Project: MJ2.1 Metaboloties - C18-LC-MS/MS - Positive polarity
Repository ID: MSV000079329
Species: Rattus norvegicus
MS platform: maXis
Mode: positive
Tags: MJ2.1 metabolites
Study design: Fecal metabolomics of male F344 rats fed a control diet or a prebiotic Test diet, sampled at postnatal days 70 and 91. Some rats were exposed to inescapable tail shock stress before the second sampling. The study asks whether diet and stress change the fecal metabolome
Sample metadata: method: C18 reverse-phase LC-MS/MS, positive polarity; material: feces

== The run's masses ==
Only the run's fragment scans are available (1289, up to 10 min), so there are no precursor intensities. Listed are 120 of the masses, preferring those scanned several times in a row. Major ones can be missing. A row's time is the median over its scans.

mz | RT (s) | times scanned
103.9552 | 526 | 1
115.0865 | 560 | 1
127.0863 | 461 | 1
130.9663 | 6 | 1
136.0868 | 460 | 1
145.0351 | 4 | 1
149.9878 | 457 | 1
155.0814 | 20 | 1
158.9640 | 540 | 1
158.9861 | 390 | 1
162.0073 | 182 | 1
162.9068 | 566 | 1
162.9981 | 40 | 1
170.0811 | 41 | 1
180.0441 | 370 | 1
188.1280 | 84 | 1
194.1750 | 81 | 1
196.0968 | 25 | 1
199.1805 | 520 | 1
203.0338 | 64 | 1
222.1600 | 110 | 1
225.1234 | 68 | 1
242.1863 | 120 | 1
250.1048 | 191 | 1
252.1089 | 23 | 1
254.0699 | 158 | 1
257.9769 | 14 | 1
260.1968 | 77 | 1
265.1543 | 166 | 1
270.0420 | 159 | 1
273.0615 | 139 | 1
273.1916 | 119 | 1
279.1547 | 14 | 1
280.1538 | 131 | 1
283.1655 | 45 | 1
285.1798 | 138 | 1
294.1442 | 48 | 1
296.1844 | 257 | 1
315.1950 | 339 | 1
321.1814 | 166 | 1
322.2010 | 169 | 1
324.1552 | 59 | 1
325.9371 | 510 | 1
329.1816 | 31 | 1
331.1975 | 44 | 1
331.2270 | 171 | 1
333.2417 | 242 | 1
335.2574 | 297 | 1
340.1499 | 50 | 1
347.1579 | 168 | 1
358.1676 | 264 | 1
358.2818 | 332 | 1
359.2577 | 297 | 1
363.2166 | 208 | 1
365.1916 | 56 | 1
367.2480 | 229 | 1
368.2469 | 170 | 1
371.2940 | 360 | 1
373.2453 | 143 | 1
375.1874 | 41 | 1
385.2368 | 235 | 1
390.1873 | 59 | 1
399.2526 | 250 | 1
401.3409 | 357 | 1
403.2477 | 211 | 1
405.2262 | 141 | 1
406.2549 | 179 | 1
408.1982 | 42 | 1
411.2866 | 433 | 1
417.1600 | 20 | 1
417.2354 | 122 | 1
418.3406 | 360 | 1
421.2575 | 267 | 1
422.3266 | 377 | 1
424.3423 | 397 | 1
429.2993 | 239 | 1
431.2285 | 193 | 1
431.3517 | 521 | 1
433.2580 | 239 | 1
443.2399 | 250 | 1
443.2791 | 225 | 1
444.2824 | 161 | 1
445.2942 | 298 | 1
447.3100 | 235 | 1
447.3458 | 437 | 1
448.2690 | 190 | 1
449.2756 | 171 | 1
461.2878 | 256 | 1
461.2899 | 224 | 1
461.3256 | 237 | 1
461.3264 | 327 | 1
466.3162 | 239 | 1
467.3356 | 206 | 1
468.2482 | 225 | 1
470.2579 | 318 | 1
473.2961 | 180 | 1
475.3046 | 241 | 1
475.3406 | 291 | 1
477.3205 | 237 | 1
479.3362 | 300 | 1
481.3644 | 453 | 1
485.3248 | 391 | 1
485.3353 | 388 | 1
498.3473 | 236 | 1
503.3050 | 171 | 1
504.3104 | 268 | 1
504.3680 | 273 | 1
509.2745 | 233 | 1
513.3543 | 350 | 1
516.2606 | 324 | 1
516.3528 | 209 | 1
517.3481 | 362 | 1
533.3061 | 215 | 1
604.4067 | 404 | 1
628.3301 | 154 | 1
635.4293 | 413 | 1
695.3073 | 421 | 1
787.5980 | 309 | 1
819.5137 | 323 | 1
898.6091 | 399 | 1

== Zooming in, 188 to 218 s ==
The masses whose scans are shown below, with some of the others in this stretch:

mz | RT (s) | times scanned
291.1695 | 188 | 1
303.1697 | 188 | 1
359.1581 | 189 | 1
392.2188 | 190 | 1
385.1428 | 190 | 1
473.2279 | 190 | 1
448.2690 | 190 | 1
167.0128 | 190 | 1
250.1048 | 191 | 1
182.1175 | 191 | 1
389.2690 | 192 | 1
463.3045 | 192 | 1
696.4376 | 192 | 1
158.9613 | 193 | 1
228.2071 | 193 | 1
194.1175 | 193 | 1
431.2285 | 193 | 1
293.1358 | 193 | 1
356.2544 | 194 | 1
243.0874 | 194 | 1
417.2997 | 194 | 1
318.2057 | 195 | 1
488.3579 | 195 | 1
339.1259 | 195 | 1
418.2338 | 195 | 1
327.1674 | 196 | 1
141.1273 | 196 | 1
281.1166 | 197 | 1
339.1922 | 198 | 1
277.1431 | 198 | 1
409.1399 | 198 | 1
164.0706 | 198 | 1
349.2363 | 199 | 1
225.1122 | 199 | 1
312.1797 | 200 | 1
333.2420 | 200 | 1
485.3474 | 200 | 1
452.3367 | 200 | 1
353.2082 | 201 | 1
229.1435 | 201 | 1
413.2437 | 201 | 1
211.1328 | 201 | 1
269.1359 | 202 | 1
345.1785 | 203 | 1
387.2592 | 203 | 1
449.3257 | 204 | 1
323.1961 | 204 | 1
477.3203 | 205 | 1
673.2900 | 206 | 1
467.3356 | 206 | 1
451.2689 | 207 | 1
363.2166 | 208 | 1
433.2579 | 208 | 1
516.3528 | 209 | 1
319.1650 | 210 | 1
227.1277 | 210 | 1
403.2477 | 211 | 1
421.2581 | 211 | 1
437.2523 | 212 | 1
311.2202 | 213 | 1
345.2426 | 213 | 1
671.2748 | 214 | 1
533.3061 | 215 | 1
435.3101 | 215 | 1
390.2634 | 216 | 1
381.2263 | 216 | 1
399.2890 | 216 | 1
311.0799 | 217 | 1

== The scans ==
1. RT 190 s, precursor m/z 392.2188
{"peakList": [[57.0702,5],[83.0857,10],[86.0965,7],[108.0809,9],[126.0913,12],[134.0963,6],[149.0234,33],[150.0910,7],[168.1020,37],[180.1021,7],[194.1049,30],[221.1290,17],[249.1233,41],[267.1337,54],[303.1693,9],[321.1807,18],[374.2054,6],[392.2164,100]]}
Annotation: Best ion formula, uncertain: C20H30N3O5+.
Fragment ions: 392.2164 C20H30N3O5+ precursor | 374.2054 C20H28N3O4+ loss of H2O | 321.1807 C17H25N2O4+ loss of C3H5NO | 303.1693 C17H23N2O3+ loss of C3H7NO2 | 267.1337 C13H19N2O4+ | 249.1233 C13H17N2O3+ | 221.1290 C12H17N2O2+ | 194.1049 C10H14N2O2+• | 180.1021 C10H14NO2+ | 168.1020 C9H14NO2+ | 150.0910 C9H12NO+ | 149.0234 C8H5O3+ | 134.0963 C9H12N+ | 126.0913 C7H12NO+ | 108.0809 C7H10N+ | 86.0965 C5H12N+ | 83.0857 C6H11+ | 57.0702 C4H9+

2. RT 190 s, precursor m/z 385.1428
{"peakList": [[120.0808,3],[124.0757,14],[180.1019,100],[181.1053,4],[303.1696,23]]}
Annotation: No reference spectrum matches. Candidate ion formulas, none certain: C17H25N2O6S+ 0.60. The first would be C17H24N2O6S as [M+H]+. If C17H25N2O6S+: peaks explained: 303.1696 C17H23N2O3+, 180.1019 C10H14NO2+, 124.0757 C7H10NO+.

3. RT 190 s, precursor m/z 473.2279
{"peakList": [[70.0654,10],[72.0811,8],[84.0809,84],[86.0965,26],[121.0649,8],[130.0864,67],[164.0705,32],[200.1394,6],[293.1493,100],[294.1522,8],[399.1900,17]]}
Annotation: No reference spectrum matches. No formula scored well. Fragments with one fitting formula: 130.0864 C6H12NO2+, 121.0649 C8H9O+, 86.0965 C5H12N+, 84.0809 C5H10N+, 72.0811 C4H10N+, 70.0654 C4H8N+. Possible markers: 86.0965 (leucine or isoleucine immonium), 84.0809 (lysine or pipecolate immonium).

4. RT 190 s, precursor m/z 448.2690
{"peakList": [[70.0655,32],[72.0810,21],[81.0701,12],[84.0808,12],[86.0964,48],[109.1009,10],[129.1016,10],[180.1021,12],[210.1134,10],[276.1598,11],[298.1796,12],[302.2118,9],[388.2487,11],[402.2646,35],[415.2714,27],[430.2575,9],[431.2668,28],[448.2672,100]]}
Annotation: The ion is C25H38NO6+.
Fragment ions: 448.2672 C25H38NO6+ precursor | 431.2668 C25H37NO5+• | 430.2575 C25H36NO5+ loss of H2O | 402.2646 C24H36NO4+ loss of CH2O2 | 388.2487 C23H34NO4+ loss of C2H4O2 | 302.2118 C19H28NO2+ | 298.1796 C19H24NO2+ | 276.1598 C16H22NO3+ | 210.1134 C11H16NO3+ | 180.1021 C10H14NO2+ | 109.1009 C8H13+ | 86.0964 C5H12N+ | 84.0808 C5H10N+ | 81.0701 C6H9+ | 72.0810 C4H10N+ | 70.0655 C4H8N+

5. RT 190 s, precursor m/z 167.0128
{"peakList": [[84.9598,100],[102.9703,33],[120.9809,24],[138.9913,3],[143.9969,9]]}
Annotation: Reads as inorganic or metal-containing ion.

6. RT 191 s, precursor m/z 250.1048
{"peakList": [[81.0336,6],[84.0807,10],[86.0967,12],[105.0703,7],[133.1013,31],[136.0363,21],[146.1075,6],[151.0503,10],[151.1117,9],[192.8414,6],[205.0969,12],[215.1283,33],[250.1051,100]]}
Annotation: Best ion formula, uncertain: C11H17NNaO4+.
Fragment ions: 250.1051 C11H17NNaO4+ precursor | 151.1117 C10H15O+ loss of CH2NNaO3 | 136.0363 C5H7NNaO2+ | 133.1013 C10H13+ | 105.0703 C8H9+ | 86.0967 C5H12N+ | 84.0807 C5H10N+ | 81.0336 C5H5O+

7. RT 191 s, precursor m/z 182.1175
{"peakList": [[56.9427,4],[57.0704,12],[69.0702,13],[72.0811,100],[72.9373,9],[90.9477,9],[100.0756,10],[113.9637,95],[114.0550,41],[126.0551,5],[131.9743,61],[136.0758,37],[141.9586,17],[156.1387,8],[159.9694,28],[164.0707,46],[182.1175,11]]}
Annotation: The ion is C10H16NO2+. Possibly formed in the source. Much of the strong signal is not assigned to this ion.

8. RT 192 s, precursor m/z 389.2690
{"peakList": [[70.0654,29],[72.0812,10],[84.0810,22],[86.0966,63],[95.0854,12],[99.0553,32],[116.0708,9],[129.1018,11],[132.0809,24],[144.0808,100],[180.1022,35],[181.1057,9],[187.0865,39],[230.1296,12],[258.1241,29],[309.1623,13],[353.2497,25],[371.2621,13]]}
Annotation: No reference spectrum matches. No formula scored well. Fragments with one fitting formula: 144.0808 C10H10N+, 132.0809 C9H10N+, 116.0708 C5H10NO2+, 99.0553 C4H7N2O+, 95.0854 C7H11+, 86.0966 C5H12N+, 84.0810 C5H10N+, 72.0812 C4H10N+, 70.0654 C4H8N+. Possible markers: 86.0966 (leucine or isoleucine immonium), 84.0810 (lysine or pipecolate immonium), 70.0654 (proline immonium).

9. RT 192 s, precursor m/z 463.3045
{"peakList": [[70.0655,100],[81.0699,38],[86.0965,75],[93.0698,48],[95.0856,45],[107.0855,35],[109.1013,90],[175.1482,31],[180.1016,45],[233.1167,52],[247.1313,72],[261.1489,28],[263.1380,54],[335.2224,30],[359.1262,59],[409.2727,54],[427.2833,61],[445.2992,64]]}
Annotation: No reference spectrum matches. No formula scored well. Precursor loses 2 H2O to 427.2833, 3 H2O to 409.2727. Fragments with one fitting formula: 109.1013 C8H13+, 107.0855 C8H11+, 95.0856 C7H11+, 93.0698 C7H9+, 86.0965 C5H12N+, 81.0699 C6H9+, 70.0655 C4H8N+. Possible markers: 86.0965 (leucine or isoleucine immonium), 70.0655 (proline immonium).

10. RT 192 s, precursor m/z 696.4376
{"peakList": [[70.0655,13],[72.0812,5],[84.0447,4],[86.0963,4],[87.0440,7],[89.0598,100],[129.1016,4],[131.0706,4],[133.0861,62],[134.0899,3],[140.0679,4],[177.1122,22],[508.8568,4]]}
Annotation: [M+NH4]+ of C30H62O16, probably HO-PEG15-OH, OCCOCCOCCOCCOCCOCCOCCOCCOCCOCCOCCOCCOCCOCCOCCO. Class: Organooxygen compounds.
Fragment ions: 177.1122 C8H17O4+ (piece *CCOCCOCCOCCO) | 133.0861 C6H13O3+ (piece *CCOCCOCCO) | 131.0706 C6H11O3+ | 89.0598 C4H9O2+ (piece *CCOCCO) | 87.0440 C4H7O2+
Possible structures for C30H62O16 [M+NH4]+ (probability): 0.87 HO-PEG15-OH, OCCOCCOCCOCCOCCOCCOCCOCCOCCOCCOCCOCCOCCOCCOCCO | 0.13 not listed

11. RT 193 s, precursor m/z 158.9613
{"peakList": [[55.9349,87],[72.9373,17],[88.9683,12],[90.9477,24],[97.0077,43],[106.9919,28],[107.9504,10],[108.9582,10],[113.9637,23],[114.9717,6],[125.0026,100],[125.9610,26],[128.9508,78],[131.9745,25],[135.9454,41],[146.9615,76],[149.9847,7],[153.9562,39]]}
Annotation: Reads as salt cluster ion.

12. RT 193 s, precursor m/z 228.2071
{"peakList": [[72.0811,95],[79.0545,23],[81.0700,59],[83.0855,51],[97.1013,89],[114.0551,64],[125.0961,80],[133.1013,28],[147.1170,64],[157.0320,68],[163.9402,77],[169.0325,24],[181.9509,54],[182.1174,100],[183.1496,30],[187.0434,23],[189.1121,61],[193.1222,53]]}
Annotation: Best ion formula, uncertain: C12H26N3O+. This spectrum alone may not be enough to confirm it.

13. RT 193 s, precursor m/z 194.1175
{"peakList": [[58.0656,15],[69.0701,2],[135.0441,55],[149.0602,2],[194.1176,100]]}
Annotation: Tentatively (4-carboxyphenyl)methyl-trimethylazanium, C[N+](C)(C)Cc1ccc(C(=O)O)cc1 (C11H16NO2, [M]+).
Fragment ions: 194.1176 C11H16NO2+ precursor | 135.0441 C8H7O2+ loss of C3H9N | 58.0656 C3H8N+
Possible structures for C11H16NO2 [M]+ (probability): 0.57 (4-carboxyphenyl)methyl-trimethylazanium, C[N+](C)(C)Cc1ccc(C(=O)O)cc1 | 0.06 (3-carboxyphenyl)methyl-trimethylazanium, C[N+](C)(C)Cc1cccc(C(=O)O)c1 | 0.37 not listed

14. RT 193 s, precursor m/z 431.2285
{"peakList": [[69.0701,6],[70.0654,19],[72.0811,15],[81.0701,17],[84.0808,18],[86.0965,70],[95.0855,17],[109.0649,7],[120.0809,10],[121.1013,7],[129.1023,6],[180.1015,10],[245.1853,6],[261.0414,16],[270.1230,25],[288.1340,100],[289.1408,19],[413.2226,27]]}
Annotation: Best ion formula, uncertain: C22H31N4O5+.
Fragment ions: 289.1408 C15H19N3O3+• | 288.1340 C15H18N3O3+ | 270.1230 C15H16N3O2+ | 245.1853 C12H25N2O3+ | 180.1015 C10H14NO2+ | 129.1023 C6H13N2O+ | 121.1013 C9H13+ | 120.0809 C8H10N+ | 109.0649 C7H9O+ | 95.0855 C7H11+ | 86.0965 C5H12N+ | 84.0808 C5H10N+ | 81.0701 C6H9+ | 72.0811 C4H10N+ | 70.0654 C4H8N+ | 69.0701 C5H9+

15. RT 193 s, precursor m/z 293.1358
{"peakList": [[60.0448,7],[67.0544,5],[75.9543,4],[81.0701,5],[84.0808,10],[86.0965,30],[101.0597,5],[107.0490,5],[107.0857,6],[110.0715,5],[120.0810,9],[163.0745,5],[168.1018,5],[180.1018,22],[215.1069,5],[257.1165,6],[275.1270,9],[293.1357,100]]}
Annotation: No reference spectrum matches. No formula scored well. Fragments with one fitting formula: 120.0810 C8H10N+, 107.0857 C8H11+, 101.0597 C5H9O2+, 86.0965 C5H12N+, 84.0808 C5H10N+, 81.0701 C6H9+, 67.0544 C5H7+, 60.0448 C2H6NO+. Possible markers: 120.0810 (phenylalanine immonium), 86.0965 (leucine or isoleucine immonium), 84.0808 (lysine or pipecolate immonium).

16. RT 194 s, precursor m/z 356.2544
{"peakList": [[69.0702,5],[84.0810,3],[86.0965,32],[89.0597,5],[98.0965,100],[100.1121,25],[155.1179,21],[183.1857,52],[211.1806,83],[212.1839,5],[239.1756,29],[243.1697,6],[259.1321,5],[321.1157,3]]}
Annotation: Best ion formula, uncertain: C18H34N3O4+.
Fragment ions: 243.1697 C12H23N2O3+ | 239.1756 C13H23N2O2+ | 211.1806 C12H23N2O+ | 183.1857 C11H23N2+ | 155.1179 C8H15N2O+ | 100.1121 C6H14N+ | 98.0965 C6H12N+ | 86.0965 C5H12N+ | 69.0702 C5H9+

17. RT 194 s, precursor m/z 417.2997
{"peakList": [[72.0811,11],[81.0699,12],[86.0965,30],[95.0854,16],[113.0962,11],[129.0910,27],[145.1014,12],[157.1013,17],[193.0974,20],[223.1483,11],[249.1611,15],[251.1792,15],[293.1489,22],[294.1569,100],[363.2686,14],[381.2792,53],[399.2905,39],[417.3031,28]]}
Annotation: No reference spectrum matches. No formula scored well. Precursor loses H2O to 399.2905, 2 H2O to 381.2792, 3 H2O to 363.2686. Fragments with one fitting formula: 157.1013 C12H13+, 145.1014 C11H13+, 129.0910 C7H13O2+, 113.0962 C7H13O+, 95.0854 C7H11+, 86.0965 C5H12N+, 81.0699 C6H9+, 72.0811 C4H10N+. Possible markers: 86.0965 (leucine or isoleucine immonium).

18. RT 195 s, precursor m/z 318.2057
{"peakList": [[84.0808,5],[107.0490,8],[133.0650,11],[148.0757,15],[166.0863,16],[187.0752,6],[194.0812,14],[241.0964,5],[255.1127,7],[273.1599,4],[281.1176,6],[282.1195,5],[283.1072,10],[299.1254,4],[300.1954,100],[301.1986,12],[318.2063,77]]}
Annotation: The ion is C19H28NO3+.
Fragment ions: 318.2063 C19H28NO3+ precursor | 300.1954 C19H26NO2+ loss of H2O | 194.0812 C10H12NO3+ | 187.0752 C12H11O2+ | 166.0863 C9H12NO2+ | 148.0757 C9H10NO+ | 133.0650 C9H9O+ | 107.0490 C7H7O+ | 84.0808 C5H10N+

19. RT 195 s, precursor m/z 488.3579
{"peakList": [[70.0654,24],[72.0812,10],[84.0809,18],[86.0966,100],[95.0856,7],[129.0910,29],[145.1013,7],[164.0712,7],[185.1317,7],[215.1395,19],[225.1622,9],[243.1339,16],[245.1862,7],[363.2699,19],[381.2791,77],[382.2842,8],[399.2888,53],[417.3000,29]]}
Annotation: Best ion formula, uncertain: C26H50NO7+. Class: Steroids and steroid derivatives.
Fragment ions: 417.3000 C26H41O4+ | 399.2888 C26H39O3+ | 185.1317 C14H17+ | 164.0712 C9H10NO2+ | 145.1013 C11H13+ | 129.0910 C7H13O2+ | 95.0856 C7H11+

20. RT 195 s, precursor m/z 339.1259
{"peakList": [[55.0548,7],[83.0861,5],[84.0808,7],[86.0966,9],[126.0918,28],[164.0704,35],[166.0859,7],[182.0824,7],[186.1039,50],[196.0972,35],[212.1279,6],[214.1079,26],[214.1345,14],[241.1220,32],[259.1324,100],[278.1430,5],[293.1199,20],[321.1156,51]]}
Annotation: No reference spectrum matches. No formula scored well. Precursor loses H2O to 321.1156, CH2O2 to 293.1199. Fragments with one fitting formula: 126.0918 C7H12NO+, 86.0966 C5H12N+, 84.0808 C5H10N+, 83.0861 C6H11+, 55.0548 C4H7+.

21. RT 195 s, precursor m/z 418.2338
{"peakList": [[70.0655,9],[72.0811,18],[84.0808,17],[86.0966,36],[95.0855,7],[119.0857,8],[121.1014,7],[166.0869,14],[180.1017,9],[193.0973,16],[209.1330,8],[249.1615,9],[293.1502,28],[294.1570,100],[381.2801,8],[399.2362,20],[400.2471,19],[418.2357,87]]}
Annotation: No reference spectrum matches. Candidate ion formulas, none certain: C22H32N3O5+ 0.13. Fragments with one fitting formula: 166.0869 C9H12NO2+, 121.1014 C9H13+, 119.0857 C9H11+, 95.0855 C7H11+, 86.0966 C5H12N+, 84.0808 C5H10N+, 72.0811 C4H10N+, 70.0655 C4H8N+. Possible markers: 86.0966 (leucine or isoleucine immonium), 84.0808 (lysine or pipecolate immonium).

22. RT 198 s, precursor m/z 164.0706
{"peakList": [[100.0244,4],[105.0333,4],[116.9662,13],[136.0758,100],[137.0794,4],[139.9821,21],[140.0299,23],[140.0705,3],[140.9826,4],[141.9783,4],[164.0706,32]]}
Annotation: The ion is C9H10NO2+. This ion alone may not settle the call.
Fragment ions: 164.0706 C9H10NO2+ precursor | 136.0758 C8H10NO+ loss of CO

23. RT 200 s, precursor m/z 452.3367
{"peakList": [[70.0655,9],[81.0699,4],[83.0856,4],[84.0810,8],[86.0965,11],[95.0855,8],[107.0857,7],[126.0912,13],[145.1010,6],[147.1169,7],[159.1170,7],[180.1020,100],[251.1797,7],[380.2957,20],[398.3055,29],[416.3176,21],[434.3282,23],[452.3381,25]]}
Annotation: C26H46NO5+; most likely C26H45NO5 as [M+H]+. No structure assigned.
Fragment ions: 452.3381 C26H46NO5+ precursor | 434.3282 C26H44NO4+ loss of H2O | 416.3176 C26H42NO3+ loss of 2 H2O | 398.3055 C26H40NO2+ loss of 3 H2O | 380.2957 C26H38NO+ | 180.1020 C10H14NO2+ | 159.1170 C12H15+ | 147.1169 C11H15+ | 145.1010 C11H13+ | 126.0912 C7H12NO+ | 107.0857 C8H11+ | 95.0855 C7H11+ | 86.0965 C5H12N+ | 84.0810 C5H10N+ | 70.0655 C4H8N+

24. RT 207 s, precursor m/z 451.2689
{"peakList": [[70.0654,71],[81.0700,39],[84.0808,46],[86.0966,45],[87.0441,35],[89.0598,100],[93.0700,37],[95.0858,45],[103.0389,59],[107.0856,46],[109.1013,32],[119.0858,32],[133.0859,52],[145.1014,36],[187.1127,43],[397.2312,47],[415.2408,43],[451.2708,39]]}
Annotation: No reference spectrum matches. No formula scored well. Fragments with one fitting formula: 145.1014 C11H13+, 133.0859 C6H13O3+, 119.0858 C9H11+, 109.1013 C8H13+, 107.0856 C8H11+, 103.0389 C4H7O3+, 95.0858 C7H11+, 93.0700 C7H9+, 89.0598 C4H9O2+, 87.0441 C4H7O2+, 86.0966 C5H12N+, 84.0808 C5H10N+, 81.0700 C6H9+, 70.0654 C4H8N+. Possible markers: 133.0859 (polyethylene glycol unit), 89.0598 (polyethylene glycol unit), 86.0966 (leucine or isoleucine immonium).

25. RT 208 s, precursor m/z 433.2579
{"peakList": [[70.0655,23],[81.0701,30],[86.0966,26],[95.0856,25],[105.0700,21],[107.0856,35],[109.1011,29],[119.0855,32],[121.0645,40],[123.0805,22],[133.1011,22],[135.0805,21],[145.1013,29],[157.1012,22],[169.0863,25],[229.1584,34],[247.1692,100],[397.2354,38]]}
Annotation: Level 4: C25H37O6+.
Fragment ions: 397.2354 C25H33O4+ loss of 2 H2O | 247.1692 C16H23O2+ | 229.1584 C16H21O+ | 169.0863 C9H13O3+ | 157.1012 C12H13+ | 145.1013 C11H13+ | 135.0805 C9H11O+ | 133.1011 C10H13+ | 123.0805 C8H11O+ | 121.0645 C8H9O+ | 119.0855 C9H11+ | 109.1011 C8H13+ | 107.0856 C8H11+ | 105.0700 C8H9+ | 95.0856 C7H11+ | 81.0701 C6H9+

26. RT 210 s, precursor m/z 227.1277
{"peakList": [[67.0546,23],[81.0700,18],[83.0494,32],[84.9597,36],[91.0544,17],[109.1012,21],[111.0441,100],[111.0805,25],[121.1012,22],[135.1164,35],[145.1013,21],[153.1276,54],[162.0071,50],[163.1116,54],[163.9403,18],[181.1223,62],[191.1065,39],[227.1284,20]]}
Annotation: The ion is C12H19O4+.
Fragment ions: 227.1284 C12H19O4+ precursor | 191.1065 C12H15O2+ loss of 2 H2O | 181.1223 C11H17O2+ loss of CH2O2 | 163.1116 C11H15O+ loss of CH2O2 + H2O | 153.1276 C10H17O+ loss of C2H2O3 | 145.1013 C11H13+ | 135.1164 C10H15+ loss of C2H4O4 | 121.1012 C9H13+ | 111.0805 C7H11O+ | 111.0441 C6H7O2+ | 109.1012 C8H13+ | 91.0544 C7H7+ | 83.0494 C5H7O+ | 81.0700 C6H9+ | 67.0546 C5H7+

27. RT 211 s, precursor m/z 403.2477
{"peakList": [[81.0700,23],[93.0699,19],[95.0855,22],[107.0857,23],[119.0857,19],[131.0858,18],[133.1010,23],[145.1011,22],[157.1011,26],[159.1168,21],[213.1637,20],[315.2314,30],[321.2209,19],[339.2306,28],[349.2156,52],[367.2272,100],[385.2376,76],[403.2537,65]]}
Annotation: Formula C24H34O5, ion [M+H]+. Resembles Dehydrocholic acid (C1C(=O)C2C(CC(=O)C3(C)C(C(C)CCC(=O)O)CCC23)C2(C)CCC(=O)CC12) but not peak for peak; possibly an isomer. Class: Lipids and lipid-like molecules / Steroids and steroid derivatives.
Fragment ions: 385.2376 C24H33O4+ loss of H2O | 367.2272 C24H31O3+ loss of 2 H2O | 349.2156 C24H29O2+ loss of 3 H2O | 339.2306 C23H31O2+ loss of CH2O2 + H2O | 321.2209 C23H29O+ | 159.1168 C12H15+ | 157.1011 C12H13+ | 145.1011 C11H13+ | 133.1010 C10H13+ | 131.0858 C10H11+ | 119.0857 C9H11+ | 107.0857 C8H11+ | 95.0855 C7H11+ | 93.0699 C7H9+ | 81.0700 C6H9+

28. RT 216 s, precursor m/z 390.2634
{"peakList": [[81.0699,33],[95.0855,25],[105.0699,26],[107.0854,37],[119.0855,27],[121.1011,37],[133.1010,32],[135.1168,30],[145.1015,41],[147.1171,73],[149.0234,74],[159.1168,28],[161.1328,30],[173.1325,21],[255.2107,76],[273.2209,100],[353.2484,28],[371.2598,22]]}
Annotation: The ion is C23H36NO4+.
Fragment ions: 273.2209 C19H29O+ | 255.2107 C19H27+ | 173.1325 C13H17+ | 161.1328 C12H17+ | 159.1168 C12H15+ | 149.0234 C8H5O3+ | 147.1171 C11H15+ | 145.1015 C11H13+ | 135.1168 C10H15+ | 133.1010 C10H13+ | 121.1011 C9H13+ | 119.0855 C9H11+ | 107.0854 C8H11+ | 105.0699 C8H9+ | 95.0855 C7H11+ | 81.0699 C6H9+

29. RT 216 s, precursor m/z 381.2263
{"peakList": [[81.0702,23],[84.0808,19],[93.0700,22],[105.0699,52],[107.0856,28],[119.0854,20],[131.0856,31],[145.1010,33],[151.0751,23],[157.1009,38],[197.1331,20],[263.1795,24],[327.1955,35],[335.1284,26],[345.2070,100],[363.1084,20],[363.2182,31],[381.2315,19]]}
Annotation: Precursor ion composition C21H33O6+; no structure assigned.
Fragment ions: 381.2315 C21H33O6+ precursor | 363.2182 C21H31O5+ loss of H2O | 345.2070 C21H29O4+ loss of 2 H2O | 327.1955 C21H27O3+ loss of 3 H2O | 263.1795 C20H23+ | 197.1331 C15H17+ | 157.1009 C12H13+ | 151.0751 C9H11O2+ | 145.1010 C11H13+ | 131.0856 C10H11+ | 119.0854 C9H11+ | 107.0856 C8H11+ | 105.0699 C8H9+ | 93.0700 C7H9+ | 81.0702 C6H9+

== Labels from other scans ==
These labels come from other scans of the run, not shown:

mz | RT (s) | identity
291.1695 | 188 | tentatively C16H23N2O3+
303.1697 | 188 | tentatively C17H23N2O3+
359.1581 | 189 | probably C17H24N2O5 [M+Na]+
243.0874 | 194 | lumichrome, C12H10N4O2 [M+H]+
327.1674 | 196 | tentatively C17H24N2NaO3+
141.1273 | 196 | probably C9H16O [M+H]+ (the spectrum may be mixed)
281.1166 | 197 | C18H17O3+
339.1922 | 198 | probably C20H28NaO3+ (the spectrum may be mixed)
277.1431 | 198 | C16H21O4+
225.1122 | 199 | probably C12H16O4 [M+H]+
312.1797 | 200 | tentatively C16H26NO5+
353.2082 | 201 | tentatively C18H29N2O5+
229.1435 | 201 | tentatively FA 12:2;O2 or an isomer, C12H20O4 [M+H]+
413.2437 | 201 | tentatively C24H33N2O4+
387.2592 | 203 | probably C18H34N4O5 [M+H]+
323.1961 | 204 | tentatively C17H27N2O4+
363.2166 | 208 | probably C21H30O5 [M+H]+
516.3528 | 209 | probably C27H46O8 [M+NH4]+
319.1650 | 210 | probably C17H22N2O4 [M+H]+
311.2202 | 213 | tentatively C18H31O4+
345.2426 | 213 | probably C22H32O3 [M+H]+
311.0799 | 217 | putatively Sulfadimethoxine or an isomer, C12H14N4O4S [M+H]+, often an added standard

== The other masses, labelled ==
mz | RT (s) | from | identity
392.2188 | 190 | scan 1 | tentatively C20H30N3O5+
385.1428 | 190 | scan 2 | unknown
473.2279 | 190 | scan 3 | unknown
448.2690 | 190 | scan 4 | C25H38NO6+
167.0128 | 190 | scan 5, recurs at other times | probably an inorganic or metal-containing ion (perhaps background, or a peak's tail)
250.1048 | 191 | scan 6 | tentatively C11H17NNaO4+
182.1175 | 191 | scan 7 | probably C10H16NO2+ (the spectrum may be mixed)
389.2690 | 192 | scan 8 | unknown
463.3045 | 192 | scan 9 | unknown
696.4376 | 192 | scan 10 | likely HO-PEG15-OH, C30H62O16 [M+NH4]+, usually a lab contaminant
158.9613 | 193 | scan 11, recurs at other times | probably a salt cluster ion (perhaps background, or a peak's tail)
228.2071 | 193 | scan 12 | tentatively C12H26N3O+
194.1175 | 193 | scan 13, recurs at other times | tentatively (4-carboxyphenyl)methyl-trimethylazanium, C11H16NO2 [M]+, usually a lab contaminant (perhaps background, or a peak's tail)
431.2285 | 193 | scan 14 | tentatively C22H31N4O5+
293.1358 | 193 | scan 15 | unknown
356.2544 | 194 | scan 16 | tentatively C18H34N3O4+
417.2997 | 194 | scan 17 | unknown
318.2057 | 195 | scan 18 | C19H28NO3+
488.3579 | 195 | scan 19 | tentatively C26H50NO7+
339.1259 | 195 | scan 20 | unknown
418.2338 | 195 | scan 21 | unknown
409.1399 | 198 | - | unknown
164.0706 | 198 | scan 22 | probably C9H10NO2+
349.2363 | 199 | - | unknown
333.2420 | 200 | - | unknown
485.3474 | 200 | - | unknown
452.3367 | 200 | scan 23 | probably C26H45NO5 [M+H]+
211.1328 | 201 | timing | probably [M+H-H2O]+ of the molecule that gives 229.1435 (tentatively FA 12:2;O2 or an isomer)
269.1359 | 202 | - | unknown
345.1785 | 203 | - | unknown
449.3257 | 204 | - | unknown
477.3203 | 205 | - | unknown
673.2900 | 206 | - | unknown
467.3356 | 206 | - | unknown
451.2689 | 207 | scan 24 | unknown
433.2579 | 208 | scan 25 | C25H37O6+
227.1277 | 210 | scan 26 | C12H19O4+
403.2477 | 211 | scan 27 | tentatively Dehydrocholic acid or an isomer, C24H34O5 [M+H]+
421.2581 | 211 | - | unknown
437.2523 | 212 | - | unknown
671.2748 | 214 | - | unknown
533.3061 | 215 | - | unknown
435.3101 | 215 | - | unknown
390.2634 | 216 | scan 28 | C23H36NO4+
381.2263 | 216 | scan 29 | C21H33O6+
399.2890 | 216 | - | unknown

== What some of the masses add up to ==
- At 201 s, 2 masses probably come from one molecule, tentatively FA 12:2;O2 or an isomer (C12H20O4): 229.1435 [M+H]+ and 211.1328 [M+H-H2O]+.